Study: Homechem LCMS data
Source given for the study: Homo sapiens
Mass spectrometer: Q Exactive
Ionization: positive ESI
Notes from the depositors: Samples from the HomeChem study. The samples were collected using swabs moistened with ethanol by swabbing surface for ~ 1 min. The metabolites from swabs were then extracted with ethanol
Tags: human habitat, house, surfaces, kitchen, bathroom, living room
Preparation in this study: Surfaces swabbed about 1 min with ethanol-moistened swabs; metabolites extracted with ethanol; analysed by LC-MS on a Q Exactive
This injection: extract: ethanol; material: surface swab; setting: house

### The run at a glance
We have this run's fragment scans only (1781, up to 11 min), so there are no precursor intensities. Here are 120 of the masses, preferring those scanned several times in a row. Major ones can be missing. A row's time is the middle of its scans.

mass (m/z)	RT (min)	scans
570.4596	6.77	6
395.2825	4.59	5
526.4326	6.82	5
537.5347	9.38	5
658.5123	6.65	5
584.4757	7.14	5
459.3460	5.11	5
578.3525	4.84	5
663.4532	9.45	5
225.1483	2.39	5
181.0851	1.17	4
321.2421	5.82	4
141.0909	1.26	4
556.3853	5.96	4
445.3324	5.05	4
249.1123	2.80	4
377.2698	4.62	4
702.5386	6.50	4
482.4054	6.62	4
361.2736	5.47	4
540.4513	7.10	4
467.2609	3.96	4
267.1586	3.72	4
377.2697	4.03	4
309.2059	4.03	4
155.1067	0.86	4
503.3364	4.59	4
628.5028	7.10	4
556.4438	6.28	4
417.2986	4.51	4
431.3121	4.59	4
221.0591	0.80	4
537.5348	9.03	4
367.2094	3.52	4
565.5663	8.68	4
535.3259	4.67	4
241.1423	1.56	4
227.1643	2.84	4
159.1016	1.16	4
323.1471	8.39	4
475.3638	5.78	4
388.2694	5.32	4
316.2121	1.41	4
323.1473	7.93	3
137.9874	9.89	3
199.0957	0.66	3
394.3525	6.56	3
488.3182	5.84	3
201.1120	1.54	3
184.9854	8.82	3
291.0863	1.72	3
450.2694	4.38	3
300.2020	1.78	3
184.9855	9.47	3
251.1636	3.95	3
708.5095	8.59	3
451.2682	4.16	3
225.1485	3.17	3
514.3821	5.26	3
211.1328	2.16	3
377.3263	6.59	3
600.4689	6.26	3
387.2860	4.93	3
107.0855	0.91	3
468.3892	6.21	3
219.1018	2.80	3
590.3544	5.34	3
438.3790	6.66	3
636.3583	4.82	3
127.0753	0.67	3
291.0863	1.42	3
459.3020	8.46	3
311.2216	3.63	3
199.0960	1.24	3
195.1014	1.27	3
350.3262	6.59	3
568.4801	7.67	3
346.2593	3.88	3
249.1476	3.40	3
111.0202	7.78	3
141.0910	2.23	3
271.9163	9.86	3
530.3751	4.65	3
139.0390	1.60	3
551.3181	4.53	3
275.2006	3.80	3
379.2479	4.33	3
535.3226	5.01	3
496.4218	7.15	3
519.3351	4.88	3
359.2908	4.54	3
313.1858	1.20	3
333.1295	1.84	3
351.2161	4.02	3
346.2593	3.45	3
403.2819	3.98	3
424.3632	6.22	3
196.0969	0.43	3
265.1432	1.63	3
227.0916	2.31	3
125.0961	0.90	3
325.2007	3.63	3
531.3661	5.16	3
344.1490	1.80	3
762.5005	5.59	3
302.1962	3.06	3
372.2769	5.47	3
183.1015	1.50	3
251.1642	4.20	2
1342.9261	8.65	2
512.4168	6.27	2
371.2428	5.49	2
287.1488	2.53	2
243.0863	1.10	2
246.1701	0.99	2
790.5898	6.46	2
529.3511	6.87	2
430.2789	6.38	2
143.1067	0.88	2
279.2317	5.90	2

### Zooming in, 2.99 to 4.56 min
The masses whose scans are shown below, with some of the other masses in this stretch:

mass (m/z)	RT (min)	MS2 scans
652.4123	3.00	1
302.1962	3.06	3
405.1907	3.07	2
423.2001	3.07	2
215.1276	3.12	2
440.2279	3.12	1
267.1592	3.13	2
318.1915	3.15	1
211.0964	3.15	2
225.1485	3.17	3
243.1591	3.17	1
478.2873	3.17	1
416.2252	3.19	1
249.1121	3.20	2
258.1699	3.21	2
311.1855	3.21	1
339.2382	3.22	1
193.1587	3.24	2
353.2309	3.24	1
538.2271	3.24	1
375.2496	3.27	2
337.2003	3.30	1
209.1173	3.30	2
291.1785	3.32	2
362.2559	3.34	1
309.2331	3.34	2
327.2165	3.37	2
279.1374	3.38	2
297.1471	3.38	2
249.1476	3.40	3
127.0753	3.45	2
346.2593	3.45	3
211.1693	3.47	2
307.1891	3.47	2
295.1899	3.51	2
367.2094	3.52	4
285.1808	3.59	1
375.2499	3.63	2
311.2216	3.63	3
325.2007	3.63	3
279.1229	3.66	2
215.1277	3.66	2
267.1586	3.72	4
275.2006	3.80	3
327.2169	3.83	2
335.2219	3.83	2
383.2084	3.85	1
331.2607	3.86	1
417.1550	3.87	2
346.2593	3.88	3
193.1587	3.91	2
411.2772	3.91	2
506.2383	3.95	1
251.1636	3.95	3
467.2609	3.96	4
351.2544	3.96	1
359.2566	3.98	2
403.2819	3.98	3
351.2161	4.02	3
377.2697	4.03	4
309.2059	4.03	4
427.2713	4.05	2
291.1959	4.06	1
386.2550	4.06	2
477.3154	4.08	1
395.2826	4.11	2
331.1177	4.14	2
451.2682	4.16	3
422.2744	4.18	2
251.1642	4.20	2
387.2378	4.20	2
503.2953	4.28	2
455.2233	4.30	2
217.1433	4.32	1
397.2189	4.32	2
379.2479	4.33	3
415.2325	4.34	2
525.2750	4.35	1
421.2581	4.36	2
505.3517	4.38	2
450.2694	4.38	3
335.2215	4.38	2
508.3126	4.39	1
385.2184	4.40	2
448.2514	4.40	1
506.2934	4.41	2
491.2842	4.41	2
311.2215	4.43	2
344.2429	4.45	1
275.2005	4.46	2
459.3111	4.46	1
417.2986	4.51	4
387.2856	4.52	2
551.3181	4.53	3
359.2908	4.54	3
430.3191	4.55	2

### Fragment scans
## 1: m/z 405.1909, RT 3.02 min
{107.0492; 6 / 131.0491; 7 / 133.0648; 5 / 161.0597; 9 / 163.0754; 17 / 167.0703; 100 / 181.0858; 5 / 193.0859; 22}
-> Ion formula C22H29O7+; adduct and structure open. Confidence 1.00.
Fragment ions: 193.0859 C11H13O3+; 181.0858 C10H13O3+; 167.0703 C9H11O3+; 163.0754 C10H11O2+; 161.0597 C10H9O2+; 133.0648 C9H9O+; 131.0491 C9H7O+; 107.0492 C7H7O+

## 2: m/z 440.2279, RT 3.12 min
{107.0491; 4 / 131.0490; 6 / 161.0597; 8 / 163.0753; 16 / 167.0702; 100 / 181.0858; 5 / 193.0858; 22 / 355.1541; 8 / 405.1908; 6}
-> Tentatively 5,5'-Dimethoxysecoisolariciresinol, COc1cc(CC(CO)C(CO)Cc2cc(OC)c(O)c(OC)c2)cc(OC)c1O (C22H30O8, [M+NH4]+). Confidence 0.54. Likely class: Dibenzylbutane lignans.
Fragment ions: 405.1908 C22H29O7+ loss of H2O + NH3; 355.1541 C21H23O5+; 193.0858 C11H13O3+; 181.0858 C10H13O3+; 167.0702 C9H11O3+; 163.0753 C10H11O2+; 161.0597 C10H9O2+; 131.0490 C9H7O+; 107.0491 C7H7O+
Structure candidates for C22H30O8 [M+NH4]+, most likely first: 5,5'-Dimethoxysecoisolariciresinol, COc1cc(CC(CO)C(CO)Cc2cc(OC)c(O)c(OC)c2)cc(OC)c1O (0.54); none of these (0.46)

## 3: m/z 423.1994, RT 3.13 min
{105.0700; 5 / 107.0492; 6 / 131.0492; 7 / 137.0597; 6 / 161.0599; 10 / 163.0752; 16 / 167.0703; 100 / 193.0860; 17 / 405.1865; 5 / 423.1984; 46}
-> Comes out with scan 2, and together they fit one molecule, C22H30O8, as [M+NH4]+ there and [M+H]+ here. Tentatively 5,5'-Dimethoxysecoisolariciresinol, COc1cc(CC(CO)C(CO)Cc2cc(OC)c(O)c(OC)c2)cc(OC)c1O (C22H30O8, [M+H]+). Confidence 0.54. Likely class: Dibenzylbutane lignans.
Fragment ions: 423.1984 precursor; 193.0860 C11H13O3+; 167.0703 C9H11O3+; 163.0752 C10H11O2+; 161.0599 C10H9O2+; 137.0597 C8H9O2+; 131.0492 C9H7O+; 107.0492 C7H7O+; 105.0700 C8H9+
Structure candidates for C22H30O8 [M+H]+, most likely first: 5,5'-Dimethoxysecoisolariciresinol, COc1cc(CC(CO)C(CO)Cc2cc(OC)c(O)c(OC)c2)cc(OC)c1O (0.54); COc1cc(CC(O)C(O)CC(O)CCc2cc(OC)c(O)c(OC)c2)ccc1O (0.04); none of these (0.42)

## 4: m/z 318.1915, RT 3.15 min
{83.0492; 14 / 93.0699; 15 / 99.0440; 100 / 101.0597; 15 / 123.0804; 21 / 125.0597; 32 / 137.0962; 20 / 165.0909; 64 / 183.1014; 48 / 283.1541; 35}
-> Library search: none. Tentative formulas, best first: C15H28NO6+ 0.78. If C15H28NO6+: assigned product ions: 283.1541 C15H23O5+, 183.1014 C10H15O3+, 165.0909 C10H13O2+, 137.0962 C9H13O+, 125.0597 C7H9O2+, 123.0804 C8H11O+, 101.0597 C5H9O2+, 99.0440 C5H7O2+, 93.0699 C7H9+, 83.0492 C5H7O+. Precursor loses H2O + NH3 to 283.1541.

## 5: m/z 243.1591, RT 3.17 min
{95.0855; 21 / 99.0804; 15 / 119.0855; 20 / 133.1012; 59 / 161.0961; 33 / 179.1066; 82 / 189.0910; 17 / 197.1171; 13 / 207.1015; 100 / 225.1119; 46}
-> Likely formula C13H22O4 ([M+H]+, ion C13H23O4+). Confidence 0.81.
Fragment ions: 197.1171 C11H17O3+ loss of C2H6O; 179.1066 C11H15O2+; 161.0961 C11H13O+; 133.1012 C10H13+; 119.0855 C9H11+; 99.0804 C6H11O+; 95.0855 C7H11+

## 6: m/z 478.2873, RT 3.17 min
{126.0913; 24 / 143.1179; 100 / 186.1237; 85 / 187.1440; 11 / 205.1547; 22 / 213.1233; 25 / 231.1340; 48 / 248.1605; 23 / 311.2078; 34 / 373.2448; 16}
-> Likely formula C20H39N5O8 ([M+H]+, ion C20H40N5O8+). Confidence 0.73.
Fragment ions: 373.2448 C17H33N4O5+; 248.1605 C10H22N3O4+; 231.1340 C10H19N2O4+; 213.1233 C10H17N2O3+; 205.1547 C9H21N2O3+; 187.1440 C9H19N2O2+; 186.1237 C8H16N3O2+; 143.1179 C7H15N2O+; 126.0913 C7H12NO+

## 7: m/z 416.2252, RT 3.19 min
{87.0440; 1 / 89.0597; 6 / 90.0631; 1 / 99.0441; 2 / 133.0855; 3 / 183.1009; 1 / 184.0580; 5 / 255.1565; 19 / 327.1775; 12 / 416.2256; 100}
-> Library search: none. No confident formula. Fragments with one fitting formula: 99.0441 C5H7O2+, 89.0597 C4H9O2+, 87.0440 C4H7O2+. Possible markers: 89.0597 (polyethylene glycol unit).

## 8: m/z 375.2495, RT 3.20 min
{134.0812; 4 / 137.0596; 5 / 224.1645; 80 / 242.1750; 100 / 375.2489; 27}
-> Tentatively CCCCCCCC(=O)NCCN(CCOCCC(=O)O)CCC(=O)O (C18H34N2O6, [M+H]+). This scan alone may not settle the call. Confidence 0.53.
Fragment ions: 375.2489 precursor; 242.1750 C13H24NO3+; 224.1645 C13H22NO2+; 137.0596 C8H9O2+; 134.0812 C5H12NO3+
Structure candidates for C18H34N2O6 [M+H]+, most likely first: CCCCCCCC(=O)NCCN(CCOCCC(=O)O)CCC(=O)O (0.53); none of these (0.47)

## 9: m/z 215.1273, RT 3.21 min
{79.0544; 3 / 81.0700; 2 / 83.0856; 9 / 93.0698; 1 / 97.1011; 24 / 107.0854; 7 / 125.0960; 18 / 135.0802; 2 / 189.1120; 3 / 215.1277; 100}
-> Tentatively Ethylene azelate, O=C1CCCCCCCC(=O)OCCO1 (C11H18O4, [M+H]+). Confidence 0.52.
Fragment ions: 215.1277 precursor; 189.1120 C9H17O4+ loss of C2H2; 135.0802 C9H11O+; 125.0960 C8H13O+ loss of C3H6O3; 107.0854 C8H11+; 97.1011 C7H13+; 93.0698 C7H9+; 83.0856 C6H11+; 81.0700 C6H9+; 79.0544 C6H7+
Structure candidates, most likely first: Ethylene azelate, O=C1CCCCCCCC(=O)OCCO1 as [M+H]+ (0.52); 9-(2-hydroxyethoxy)-9-oxononanoic acid, O=C(O)CCCCCCCC(=O)OCCO as [M+H-H2O]+ (in silico) (0.05); none of these (0.43)

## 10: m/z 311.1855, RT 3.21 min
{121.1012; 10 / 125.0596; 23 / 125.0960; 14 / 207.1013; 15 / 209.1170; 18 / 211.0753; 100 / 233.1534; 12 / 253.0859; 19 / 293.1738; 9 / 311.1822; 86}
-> Likely calcium adduct ion: CaC11H31N2O5+. Confidence 0.59.

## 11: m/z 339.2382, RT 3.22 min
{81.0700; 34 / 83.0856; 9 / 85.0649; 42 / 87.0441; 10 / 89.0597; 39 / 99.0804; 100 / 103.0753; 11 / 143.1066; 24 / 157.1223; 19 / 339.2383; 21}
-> Likely formula C16H34O7 ([M+H]+, ion C16H35O7+). This scan alone may not settle the call. Confidence 0.86.
Fragment ions: 339.2383 precursor; 157.1223 C9H17O2+; 143.1066 C8H15O2+; 103.0753 C5H11O2+; 99.0804 C6H11O+; 89.0597 C4H9O2+; 87.0441 C4H7O2+; 85.0649 C5H9O+; 83.0856 C6H11+; 81.0700 C6H9+

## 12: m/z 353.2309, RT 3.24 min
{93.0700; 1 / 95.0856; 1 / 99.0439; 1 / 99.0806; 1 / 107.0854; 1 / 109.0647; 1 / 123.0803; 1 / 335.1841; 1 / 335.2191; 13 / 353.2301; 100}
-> Tentatively the lipid FA 18:1;O3 (C18H34O5, [M+Na]+). Confidence 0.57.
Fragment ions: 353.2301 precursor; 335.2191 C18H32NaO4+ loss of H2O; 123.0803 C8H11O+; 109.0647 C7H9O+; 107.0854 C8H11+; 99.0806 C6H11O+; 99.0439 C5H7O2+; 95.0856 C7H11+; 93.0700 C7H9+

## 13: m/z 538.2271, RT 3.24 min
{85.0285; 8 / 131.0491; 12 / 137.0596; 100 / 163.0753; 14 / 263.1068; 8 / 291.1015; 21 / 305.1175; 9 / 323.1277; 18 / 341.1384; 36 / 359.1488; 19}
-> [M+NH4]+ of C26H32O11; a weak lead is Matairesinoside, COc1cc(CC2COC(=O)C2Cc2ccc(OC3OC(CO)C(O)C(O)C3O)c(OC)c2)ccc1O or something close to it. Confidence 0.52. Likely class: Lignan glycosides.
Fragment ions: 359.1488 C20H23O6+; 341.1384 C20H21O5+; 291.1015 C19H15O3+; 263.1068 C18H15O2+; 163.0753 C10H11O2+; 137.0596 C8H9O2+; 131.0491 C9H7O+; 85.0285 C4H5O2+

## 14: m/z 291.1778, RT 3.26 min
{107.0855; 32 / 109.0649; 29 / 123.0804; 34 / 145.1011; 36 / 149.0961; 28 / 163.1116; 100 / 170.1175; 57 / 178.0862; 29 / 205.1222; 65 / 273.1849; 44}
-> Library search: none. No confident formula. Fragments with one fitting formula: 170.1175 C9H16NO2+, 163.1116 C11H15O+, 149.0961 C10H13O+, 145.1011 C11H13+, 123.0804 C8H11O+, 109.0649 C7H9O+, 107.0855 C8H11+.

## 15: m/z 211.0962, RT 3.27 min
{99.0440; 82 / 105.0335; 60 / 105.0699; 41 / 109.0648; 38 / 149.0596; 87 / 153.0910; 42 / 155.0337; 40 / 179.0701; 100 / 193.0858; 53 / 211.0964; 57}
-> Ion formula C11H15O4+; adduct and structure open. Confidence 1.00. Likely class: Benzene and substituted derivatives.
Fragment ions: 211.0964 precursor; 193.0858 C11H13O3+ loss of H2O; 179.0701 C10H11O3+ loss of CH4O; 155.0337 C7H7O4+ loss of C4H8; 153.0910 C9H13O2+ loss of C2H2O2; 149.0596 C9H9O2+ loss of C2H6O2; 109.0648 C7H9O+; 105.0699 C8H9+; 105.0335 C7H5O+; 99.0440 C5H7O2+

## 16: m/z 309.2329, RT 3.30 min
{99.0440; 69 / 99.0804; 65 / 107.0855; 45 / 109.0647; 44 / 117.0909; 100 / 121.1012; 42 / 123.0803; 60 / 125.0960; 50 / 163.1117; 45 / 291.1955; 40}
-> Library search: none. No confident formula. Fragments with one fitting formula: 121.1012 C9H13+, 109.0647 C7H9O+, 107.0855 C8H11+, 99.0804 C6H11O+, 99.0440 C5H7O2+.

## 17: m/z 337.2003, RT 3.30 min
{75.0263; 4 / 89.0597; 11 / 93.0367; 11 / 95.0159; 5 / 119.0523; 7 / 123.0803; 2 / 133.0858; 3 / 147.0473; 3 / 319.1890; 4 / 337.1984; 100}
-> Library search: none. No confident formula. Precursor loses H2O to 319.1890. Fragments with one fitting formula: 133.0858 C6H13O3+, 123.0803 C8H11O+, 89.0597 C4H9O2+. Possible markers: 133.0858 (polyethylene glycol unit), 89.0597 (polyethylene glycol unit).

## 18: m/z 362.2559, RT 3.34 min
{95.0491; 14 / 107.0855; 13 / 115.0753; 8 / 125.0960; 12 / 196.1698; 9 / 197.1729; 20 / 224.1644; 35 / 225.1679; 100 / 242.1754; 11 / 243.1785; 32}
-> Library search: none. No confident formula. Fragments with one fitting formula: 125.0960 C8H13O+, 115.0753 C6H11O2+, 107.0855 C8H11+, 95.0491 C6H7O+.

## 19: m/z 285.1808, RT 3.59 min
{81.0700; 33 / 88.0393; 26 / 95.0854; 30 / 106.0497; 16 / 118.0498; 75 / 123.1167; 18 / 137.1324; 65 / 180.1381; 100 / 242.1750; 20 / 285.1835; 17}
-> Likely formula C14H24N2O4 ([M+H]+, ion C14H25N2O4+). Confidence 0.88.
Fragment ions: 285.1835 precursor; 242.1750 C13H24NO3+ loss of HNCO; 180.1381 C11H18NO+; 137.1324 C10H17+; 123.1167 C9H15+; 118.0498 C4H8NO3+; 106.0497 C3H8NO3+; 95.0854 C7H11+; 88.0393 C3H6NO2+; 81.0700 C6H9+
Structure candidates for C14H24N2O4 [M+H]+, most likely first: CC1(C)CC(N=C=O)CC(C)(CNC(=O)OCCO)C1 (0.26); none of these (0.74)

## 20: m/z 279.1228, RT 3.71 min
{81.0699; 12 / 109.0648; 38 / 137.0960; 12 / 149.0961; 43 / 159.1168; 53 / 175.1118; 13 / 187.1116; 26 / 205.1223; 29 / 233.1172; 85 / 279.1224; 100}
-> Likely formula C15H18O5 ([M+H]+, ion C15H19O5+). Confidence 0.82.
Fragment ions: 279.1224 precursor; 233.1172 C14H17O3+ loss of CH2O2; 205.1223 C13H17O2+ loss of C2H2O3; 187.1116 C13H15O+ loss of C2H4O4; 175.1118 C12H15O+; 159.1168 C12H15+; 149.0961 C10H13O+; 137.0960 C9H13O+; 109.0648 C7H9O+; 81.0699 C6H9+

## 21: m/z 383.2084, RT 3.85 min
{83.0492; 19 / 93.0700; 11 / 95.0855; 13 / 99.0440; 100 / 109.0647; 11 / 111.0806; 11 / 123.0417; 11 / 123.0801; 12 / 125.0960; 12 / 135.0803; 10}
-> Ion formula C20H31O7+; adduct and structure open. This ion alone may not settle the call. Confidence 0.91.
Fragment ions: 135.0803 C9H11O+; 125.0960 C8H13O+; 123.0801 C8H11O+; 111.0806 C7H11O+; 109.0647 C7H9O+; 99.0440 C5H7O2+; 95.0855 C7H11+; 93.0700 C7H9+; 83.0492 C5H7O+

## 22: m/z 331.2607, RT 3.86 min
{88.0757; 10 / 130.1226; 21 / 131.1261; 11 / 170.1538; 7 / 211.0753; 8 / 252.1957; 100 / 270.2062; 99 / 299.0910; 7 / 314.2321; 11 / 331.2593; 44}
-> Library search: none. Tentative formulas, best first: C17H35N2O4+ 0.69. The first would be C17H34N2O4 as [M+H]+. If C17H35N2O4+: peaks explained: 314.2321 C17H32NO4+, 270.2062 C15H28NO3+, 252.1957 C15H26NO2+, 170.1538 C10H20NO+, 130.1226 C7H16NO+, 88.0757 C4H10NO+.

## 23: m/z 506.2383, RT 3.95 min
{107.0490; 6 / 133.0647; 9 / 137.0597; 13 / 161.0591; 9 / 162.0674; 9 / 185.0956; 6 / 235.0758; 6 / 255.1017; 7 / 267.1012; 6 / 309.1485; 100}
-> Likely formula C26H32O9 ([M+NH4]+, ion C26H36NO9+). Confidence 0.94.
Fragment ions: 309.1485 C20H21O3+; 267.1012 C17H15O3+; 255.1017 C16H15O3+; 235.0758 C16H11O2+; 185.0956 C13H13O+; 161.0591 C10H9O2+; 137.0597 C8H9O2+; 133.0647 C9H9O+; 107.0490 C7H7O+

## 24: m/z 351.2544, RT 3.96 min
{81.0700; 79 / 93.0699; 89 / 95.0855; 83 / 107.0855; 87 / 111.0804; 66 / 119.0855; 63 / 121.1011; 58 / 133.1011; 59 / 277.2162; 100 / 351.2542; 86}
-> Ion formula probably C21H35O4+. Confidence 0.56.
Fragment ions: 351.2542 precursor; 277.2162 C18H29O2+ loss of C3H6O2; 133.1011 C10H13+; 121.1011 C9H13+; 119.0855 C9H11+; 111.0804 C7H11O+; 107.0855 C8H11+; 95.0855 C7H11+; 93.0699 C7H9+; 81.0700 C6H9+

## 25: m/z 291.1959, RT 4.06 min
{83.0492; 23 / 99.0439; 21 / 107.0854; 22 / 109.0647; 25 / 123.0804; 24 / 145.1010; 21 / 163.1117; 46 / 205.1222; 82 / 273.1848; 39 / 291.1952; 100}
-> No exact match. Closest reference: 1,7,7-Trimethyl-1,2,3,3a,5a,6,7,8-Octahydrocyclopenta[c]pentalene-4-Carboxylic Acid, CC1CCC2C(C(=O)O)=CC3CC(C)(C)CC132 ([M+H]+ 235.1693), shifted by +56.0262 (+C3H4O). That gives C18H26O3 ([M+H]+). The link is tentative.
Fragment ions: 291.1952 precursor; 273.1848 C18H25O2+ loss of H2O; 205.1222 C13H17O2+ loss of C5H10O; 163.1117 C11H15O+; 145.1010 C11H13+; 123.0804 C8H11O+; 107.0854 C8H11+; 99.0439 C5H7O2+

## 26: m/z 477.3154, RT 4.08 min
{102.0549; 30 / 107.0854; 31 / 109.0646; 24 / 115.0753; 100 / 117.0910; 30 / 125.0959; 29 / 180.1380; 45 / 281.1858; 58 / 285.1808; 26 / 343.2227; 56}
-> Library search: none. No confident formula. Fragments with one fitting formula: 125.0959 C8H13O+, 117.0910 C6H13O2+, 115.0753 C6H11O2+, 107.0854 C8H11+, 102.0549 C4H8NO2+.

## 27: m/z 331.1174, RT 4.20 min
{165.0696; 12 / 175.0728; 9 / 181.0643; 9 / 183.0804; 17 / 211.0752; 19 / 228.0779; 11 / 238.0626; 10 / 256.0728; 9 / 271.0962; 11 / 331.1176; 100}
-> Likely formula C18H18O6 ([M+H]+, ion C18H19O6+). Confidence 0.75.
Fragment ions: 331.1176 precursor; 271.0962 C16H15O4+ loss of C2H4O2; 256.0728 C15H12O4+•; 238.0626 C15H10O3+•; 228.0779 C14H12O3+•; 211.0752 C14H11O2+; 183.0804 C13H11O+; 181.0643 C13H9O+; 165.0696 C13H9+

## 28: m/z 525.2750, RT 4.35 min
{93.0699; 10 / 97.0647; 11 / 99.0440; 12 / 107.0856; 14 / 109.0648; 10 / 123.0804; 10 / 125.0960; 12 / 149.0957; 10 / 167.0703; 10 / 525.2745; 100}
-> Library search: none. Tentative formulas, best first: C33H37N2O4+ 0.28. Fragments with one fitting formula: 125.0960 C8H13O+, 123.0804 C8H11O+, 109.0648 C7H9O+, 107.0856 C8H11+, 99.0440 C5H7O2+, 97.0647 C6H9O+, 93.0699 C7H9+.

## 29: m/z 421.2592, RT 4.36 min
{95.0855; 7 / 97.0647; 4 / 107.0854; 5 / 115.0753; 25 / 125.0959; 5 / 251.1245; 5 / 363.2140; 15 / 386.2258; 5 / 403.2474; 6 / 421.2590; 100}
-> Ion formula probably C24H37O6+. This ion alone may not settle the call. Confidence 0.79.
Fragment ions: 421.2590 precursor; 403.2474 C24H35O5+ loss of H2O; 125.0959 C8H13O+; 115.0753 C6H11O2+; 107.0854 C8H11+; 97.0647 C6H9O+; 95.0855 C7H11+

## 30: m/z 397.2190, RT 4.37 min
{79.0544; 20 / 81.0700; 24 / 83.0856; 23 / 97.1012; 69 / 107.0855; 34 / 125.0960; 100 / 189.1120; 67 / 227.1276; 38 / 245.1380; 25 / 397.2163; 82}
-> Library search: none. Tentative formulas, best first: C19H34NaO7+ 0.29. Fragments with one fitting formula: 125.0960 C8H13O+, 107.0855 C8H11+, 97.1012 C7H13+, 83.0856 C6H11+, 81.0700 C6H9+, 79.0544 C6H7+.

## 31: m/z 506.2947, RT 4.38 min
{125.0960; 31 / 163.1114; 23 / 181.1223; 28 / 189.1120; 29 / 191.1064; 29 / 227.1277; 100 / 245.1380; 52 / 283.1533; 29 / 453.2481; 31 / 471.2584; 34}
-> Ion formula probably C24H44NO10+. Confidence 0.88.
Fragment ions: 471.2584 C24H39O9+ loss of H2O + NH3; 453.2481 C24H37O8+ loss of 2 H2O + NH3; 283.1533 C15H23O5+; 245.1380 C12H21O5+; 227.1277 C12H19O4+; 191.1064 C12H15O2+; 189.1120 C9H17O4+; 181.1223 C11H17O2+; 163.1114 C11H15O+; 125.0960 C8H13O+

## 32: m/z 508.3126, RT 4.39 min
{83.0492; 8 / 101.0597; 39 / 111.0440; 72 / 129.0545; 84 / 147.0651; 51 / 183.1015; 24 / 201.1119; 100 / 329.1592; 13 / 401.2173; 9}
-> Likely O=C(CCCCC(=O)OCCCCOC(=O)CCCCC(=O)OCCCCO)OCCCCO (C24H42O10, [M+NH4]+). Confidence 0.78. Likely class: Carboxylic acids and derivatives.
Fragment ions: 201.1119 C10H17O4+; 183.1015 C10H15O3+; 147.0651 C6H11O4+; 129.0545 C6H9O3+; 111.0440 C6H7O2+; 101.0597 C5H9O2+; 83.0492 C5H7O+
Structure candidates for C24H42O10 [M+NH4]+, most likely first: O=C(CCCCC(=O)OCCCCOC(=O)CCCCC(=O)OCCCCO)OCCCCO (0.78); none of these (0.22)

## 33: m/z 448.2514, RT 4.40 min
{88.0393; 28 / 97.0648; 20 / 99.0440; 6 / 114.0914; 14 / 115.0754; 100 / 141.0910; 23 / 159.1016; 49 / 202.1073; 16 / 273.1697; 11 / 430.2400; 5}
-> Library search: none. Tentative formulas, best first: C25H38NO4S+ 0.78; C19H39NNaO9+ 0.17. The first would be C25H37NO4S as [M+H]+. If C25H38NO4S+: assigned ions: 430.2400 C25H36NO3S+, 202.1073 C9H16NO4+, 159.1016 C8H15O3+, 141.0910 C8H13O2+, 115.0754 C6H11O2+, 114.0914 C6H12NO+, 99.0440 C5H7O2+, 97.0648 C6H9O+, 88.0393 C3H6NO2+.

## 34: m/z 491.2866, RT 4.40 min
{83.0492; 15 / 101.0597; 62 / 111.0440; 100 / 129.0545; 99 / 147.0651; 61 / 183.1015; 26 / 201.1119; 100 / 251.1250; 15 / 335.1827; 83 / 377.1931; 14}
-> Elutes with scan 32, and the two masses fit one molecule, C24H42O10, as [M+NH4]+ there and [M+H]+ here. Tentatively O=C(CCCCC(=O)OCCCCOC(=O)CCCCC(=O)OCCCCO)OCCCCO (C24H42O10, [M+H]+). This scan alone may not settle the call. Confidence 0.56.
Fragment ions: 201.1119 C10H17O4+; 183.1015 C10H15O3+; 147.0651 C6H11O4+; 129.0545 C6H9O3+; 111.0440 C6H7O2+; 101.0597 C5H9O2+; 83.0492 C5H7O+
Structure candidates for C24H42O10 [M+H]+, most likely first: O=C(CCCCC(=O)OCCCCOC(=O)CCCCC(=O)OCCCCO)OCCCCO (0.56); none of these (0.44)

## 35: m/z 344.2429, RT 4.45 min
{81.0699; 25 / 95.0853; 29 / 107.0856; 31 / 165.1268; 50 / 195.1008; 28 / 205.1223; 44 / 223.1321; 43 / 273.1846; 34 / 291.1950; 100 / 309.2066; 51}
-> Ion formula C18H34NO5+; adduct and structure open. Confidence 1.00.
Fragment ions: 309.2066 C18H29O4+ loss of H2O + NH3; 291.1950 C18H27O3+ loss of 2 H2O + NH3; 273.1846 C18H25O2+; 165.1268 C11H17O+; 107.0856 C8H11+; 95.0853 C7H11+; 81.0699 C6H9+

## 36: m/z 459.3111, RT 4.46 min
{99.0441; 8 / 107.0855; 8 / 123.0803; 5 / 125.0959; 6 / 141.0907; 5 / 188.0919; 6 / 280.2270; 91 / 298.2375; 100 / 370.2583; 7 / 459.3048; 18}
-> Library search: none. No confident formula. Fragments with one fitting formula: 125.0959 C8H13O+, 123.0803 C8H11O+, 107.0855 C8H11+, 99.0441 C5H7O2+.

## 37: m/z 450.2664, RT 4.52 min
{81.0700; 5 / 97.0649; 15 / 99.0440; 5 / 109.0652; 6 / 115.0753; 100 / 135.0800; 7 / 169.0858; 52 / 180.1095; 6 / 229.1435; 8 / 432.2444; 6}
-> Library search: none. No confident formula. Fragments with one fitting formula: 115.0753 C6H11O2+, 109.0652 C7H9O+, 99.0440 C5H7O2+, 97.0649 C6H9O+, 81.0700 C6H9+.

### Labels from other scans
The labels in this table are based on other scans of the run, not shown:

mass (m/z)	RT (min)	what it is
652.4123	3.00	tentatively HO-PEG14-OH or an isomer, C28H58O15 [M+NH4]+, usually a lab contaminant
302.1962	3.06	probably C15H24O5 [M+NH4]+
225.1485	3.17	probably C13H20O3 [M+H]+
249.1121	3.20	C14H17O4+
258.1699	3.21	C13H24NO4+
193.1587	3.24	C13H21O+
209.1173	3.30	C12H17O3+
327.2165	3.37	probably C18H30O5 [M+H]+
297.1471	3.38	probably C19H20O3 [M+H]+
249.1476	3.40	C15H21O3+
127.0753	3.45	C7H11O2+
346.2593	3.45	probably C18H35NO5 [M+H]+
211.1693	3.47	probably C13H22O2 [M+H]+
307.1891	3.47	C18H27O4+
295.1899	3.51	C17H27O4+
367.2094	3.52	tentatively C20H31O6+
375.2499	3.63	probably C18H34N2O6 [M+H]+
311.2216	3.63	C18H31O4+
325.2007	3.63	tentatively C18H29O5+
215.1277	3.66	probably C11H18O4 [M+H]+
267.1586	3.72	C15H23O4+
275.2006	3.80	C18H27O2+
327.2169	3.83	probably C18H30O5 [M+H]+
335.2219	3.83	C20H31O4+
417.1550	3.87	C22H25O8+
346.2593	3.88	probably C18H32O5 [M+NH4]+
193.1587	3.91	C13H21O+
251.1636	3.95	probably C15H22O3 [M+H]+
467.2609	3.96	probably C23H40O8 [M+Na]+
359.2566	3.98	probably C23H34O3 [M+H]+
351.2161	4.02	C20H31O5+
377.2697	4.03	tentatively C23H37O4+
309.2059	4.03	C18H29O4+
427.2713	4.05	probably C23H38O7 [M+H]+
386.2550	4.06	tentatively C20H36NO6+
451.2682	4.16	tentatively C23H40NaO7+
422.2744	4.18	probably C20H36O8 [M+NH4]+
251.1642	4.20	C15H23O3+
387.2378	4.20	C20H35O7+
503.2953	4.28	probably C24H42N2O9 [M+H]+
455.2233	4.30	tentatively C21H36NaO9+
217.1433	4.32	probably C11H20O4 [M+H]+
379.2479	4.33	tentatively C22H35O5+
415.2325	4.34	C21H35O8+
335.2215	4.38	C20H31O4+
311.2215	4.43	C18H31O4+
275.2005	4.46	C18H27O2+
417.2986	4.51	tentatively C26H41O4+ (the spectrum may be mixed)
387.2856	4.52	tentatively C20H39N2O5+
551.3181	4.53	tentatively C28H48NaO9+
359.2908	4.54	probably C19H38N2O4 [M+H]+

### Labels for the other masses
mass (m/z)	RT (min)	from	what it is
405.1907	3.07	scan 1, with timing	probably [M+H-H2O]+ of the molecule that gives 423.2001 (tentatively 5,5'-Dimethoxysecoisolariciresinol)
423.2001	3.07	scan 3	tentatively 5,5'-Dimethoxysecoisolariciresinol, C22H30O8 [M+H]+
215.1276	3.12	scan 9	tentatively Ethylene azelate, C11H18O4 [M+H]+, usually a lab contaminant
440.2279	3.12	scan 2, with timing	probably [M+NH4]+ of the molecule that gives 423.2001 (tentatively 5,5'-Dimethoxysecoisolariciresinol)
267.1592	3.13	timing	probably [M+H-H2O]+ of the molecule that gives 302.1962 (C15H24O5)
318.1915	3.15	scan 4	unlabelled
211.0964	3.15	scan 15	C11H15O4+
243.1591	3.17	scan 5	probably C13H22O4 [M+H]+
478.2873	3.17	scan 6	probably C20H39N5O8 [M+H]+
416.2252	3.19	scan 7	unlabelled
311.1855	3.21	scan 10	probably a calcium adduct ion
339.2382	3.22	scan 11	probably C16H34O7 [M+H]+
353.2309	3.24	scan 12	tentatively FA 18:1;O3, C18H34O5 [M+Na]+
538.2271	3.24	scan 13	tentatively Matairesinoside or an isomer, C26H32O11 [M+NH4]+
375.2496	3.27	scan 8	tentatively CCCCCCCC(=O)NCCN(CCOCCC(=O)O)CCC(=O)O, C18H34N2O6 [M+H]+
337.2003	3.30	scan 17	unlabelled
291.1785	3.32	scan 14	unlabelled
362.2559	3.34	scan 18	unlabelled
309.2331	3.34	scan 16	unlabelled
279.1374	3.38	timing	probably [M+H-H2O]+ of the molecule that gives 297.1471 (C19H20O3)
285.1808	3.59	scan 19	probably C14H24N2O4 [M+H]+
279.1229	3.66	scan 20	probably C15H18O5 [M+H]+
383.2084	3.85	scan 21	probably C20H31O7+
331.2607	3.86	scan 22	unlabelled
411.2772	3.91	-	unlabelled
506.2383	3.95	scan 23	probably C26H32O9 [M+NH4]+
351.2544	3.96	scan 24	tentatively C21H35O4+
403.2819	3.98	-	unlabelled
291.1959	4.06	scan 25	probably C18H26O3 [M+H]+
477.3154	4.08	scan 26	unlabelled
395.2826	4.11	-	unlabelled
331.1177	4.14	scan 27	probably C18H18O6 [M+H]+
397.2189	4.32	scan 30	unlabelled
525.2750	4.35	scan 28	unlabelled
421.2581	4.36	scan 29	tentatively C24H37O6+
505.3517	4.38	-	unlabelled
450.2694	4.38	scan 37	unlabelled
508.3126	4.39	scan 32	likely O=C(CCCCC(=O)OCCCCOC(=O)CCCCC(=O)OCCCCO)OCCCCO, C24H42O10 [M+NH4]+, usually a lab contaminant
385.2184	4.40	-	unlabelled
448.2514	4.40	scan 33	unlabelled
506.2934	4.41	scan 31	tentatively C24H44NO10+
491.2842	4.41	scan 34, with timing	probably [M+H]+ of the molecule that gives 508.3126 (C24H42O10), usually a lab contaminant
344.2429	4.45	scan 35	C18H34NO5+
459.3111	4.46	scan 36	unlabelled
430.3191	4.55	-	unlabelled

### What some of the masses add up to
- At 3.06 min, 2 masses probably come from one molecule, C15H24O5: 302.1962 [M+NH4]+ and 267.1592 [M+H-H2O]+.
- At 3.07 min, 3 masses probably come from one molecule, tentatively 5,5'-Dimethoxysecoisolariciresinol (C22H30O8): 423.2001 [M+H]+, 440.2279 [M+NH4]+ and 405.1907 [M+H-H2O]+.
- At 3.38 min, 2 masses probably come from one molecule, C19H20O3: 297.1471 [M+H]+ and 279.1374 [M+H-H2O]+.
- At 4.39 min, 2 masses probably come from one molecule, likely O=C(CCCCC(=O)OCCCCOC(=O)CCCCC(=O)OCCCCO)OCCCCO (C24H42O10), usually a lab contaminant: 508.3126 [M+NH4]+ and 491.2842 [M+H]+.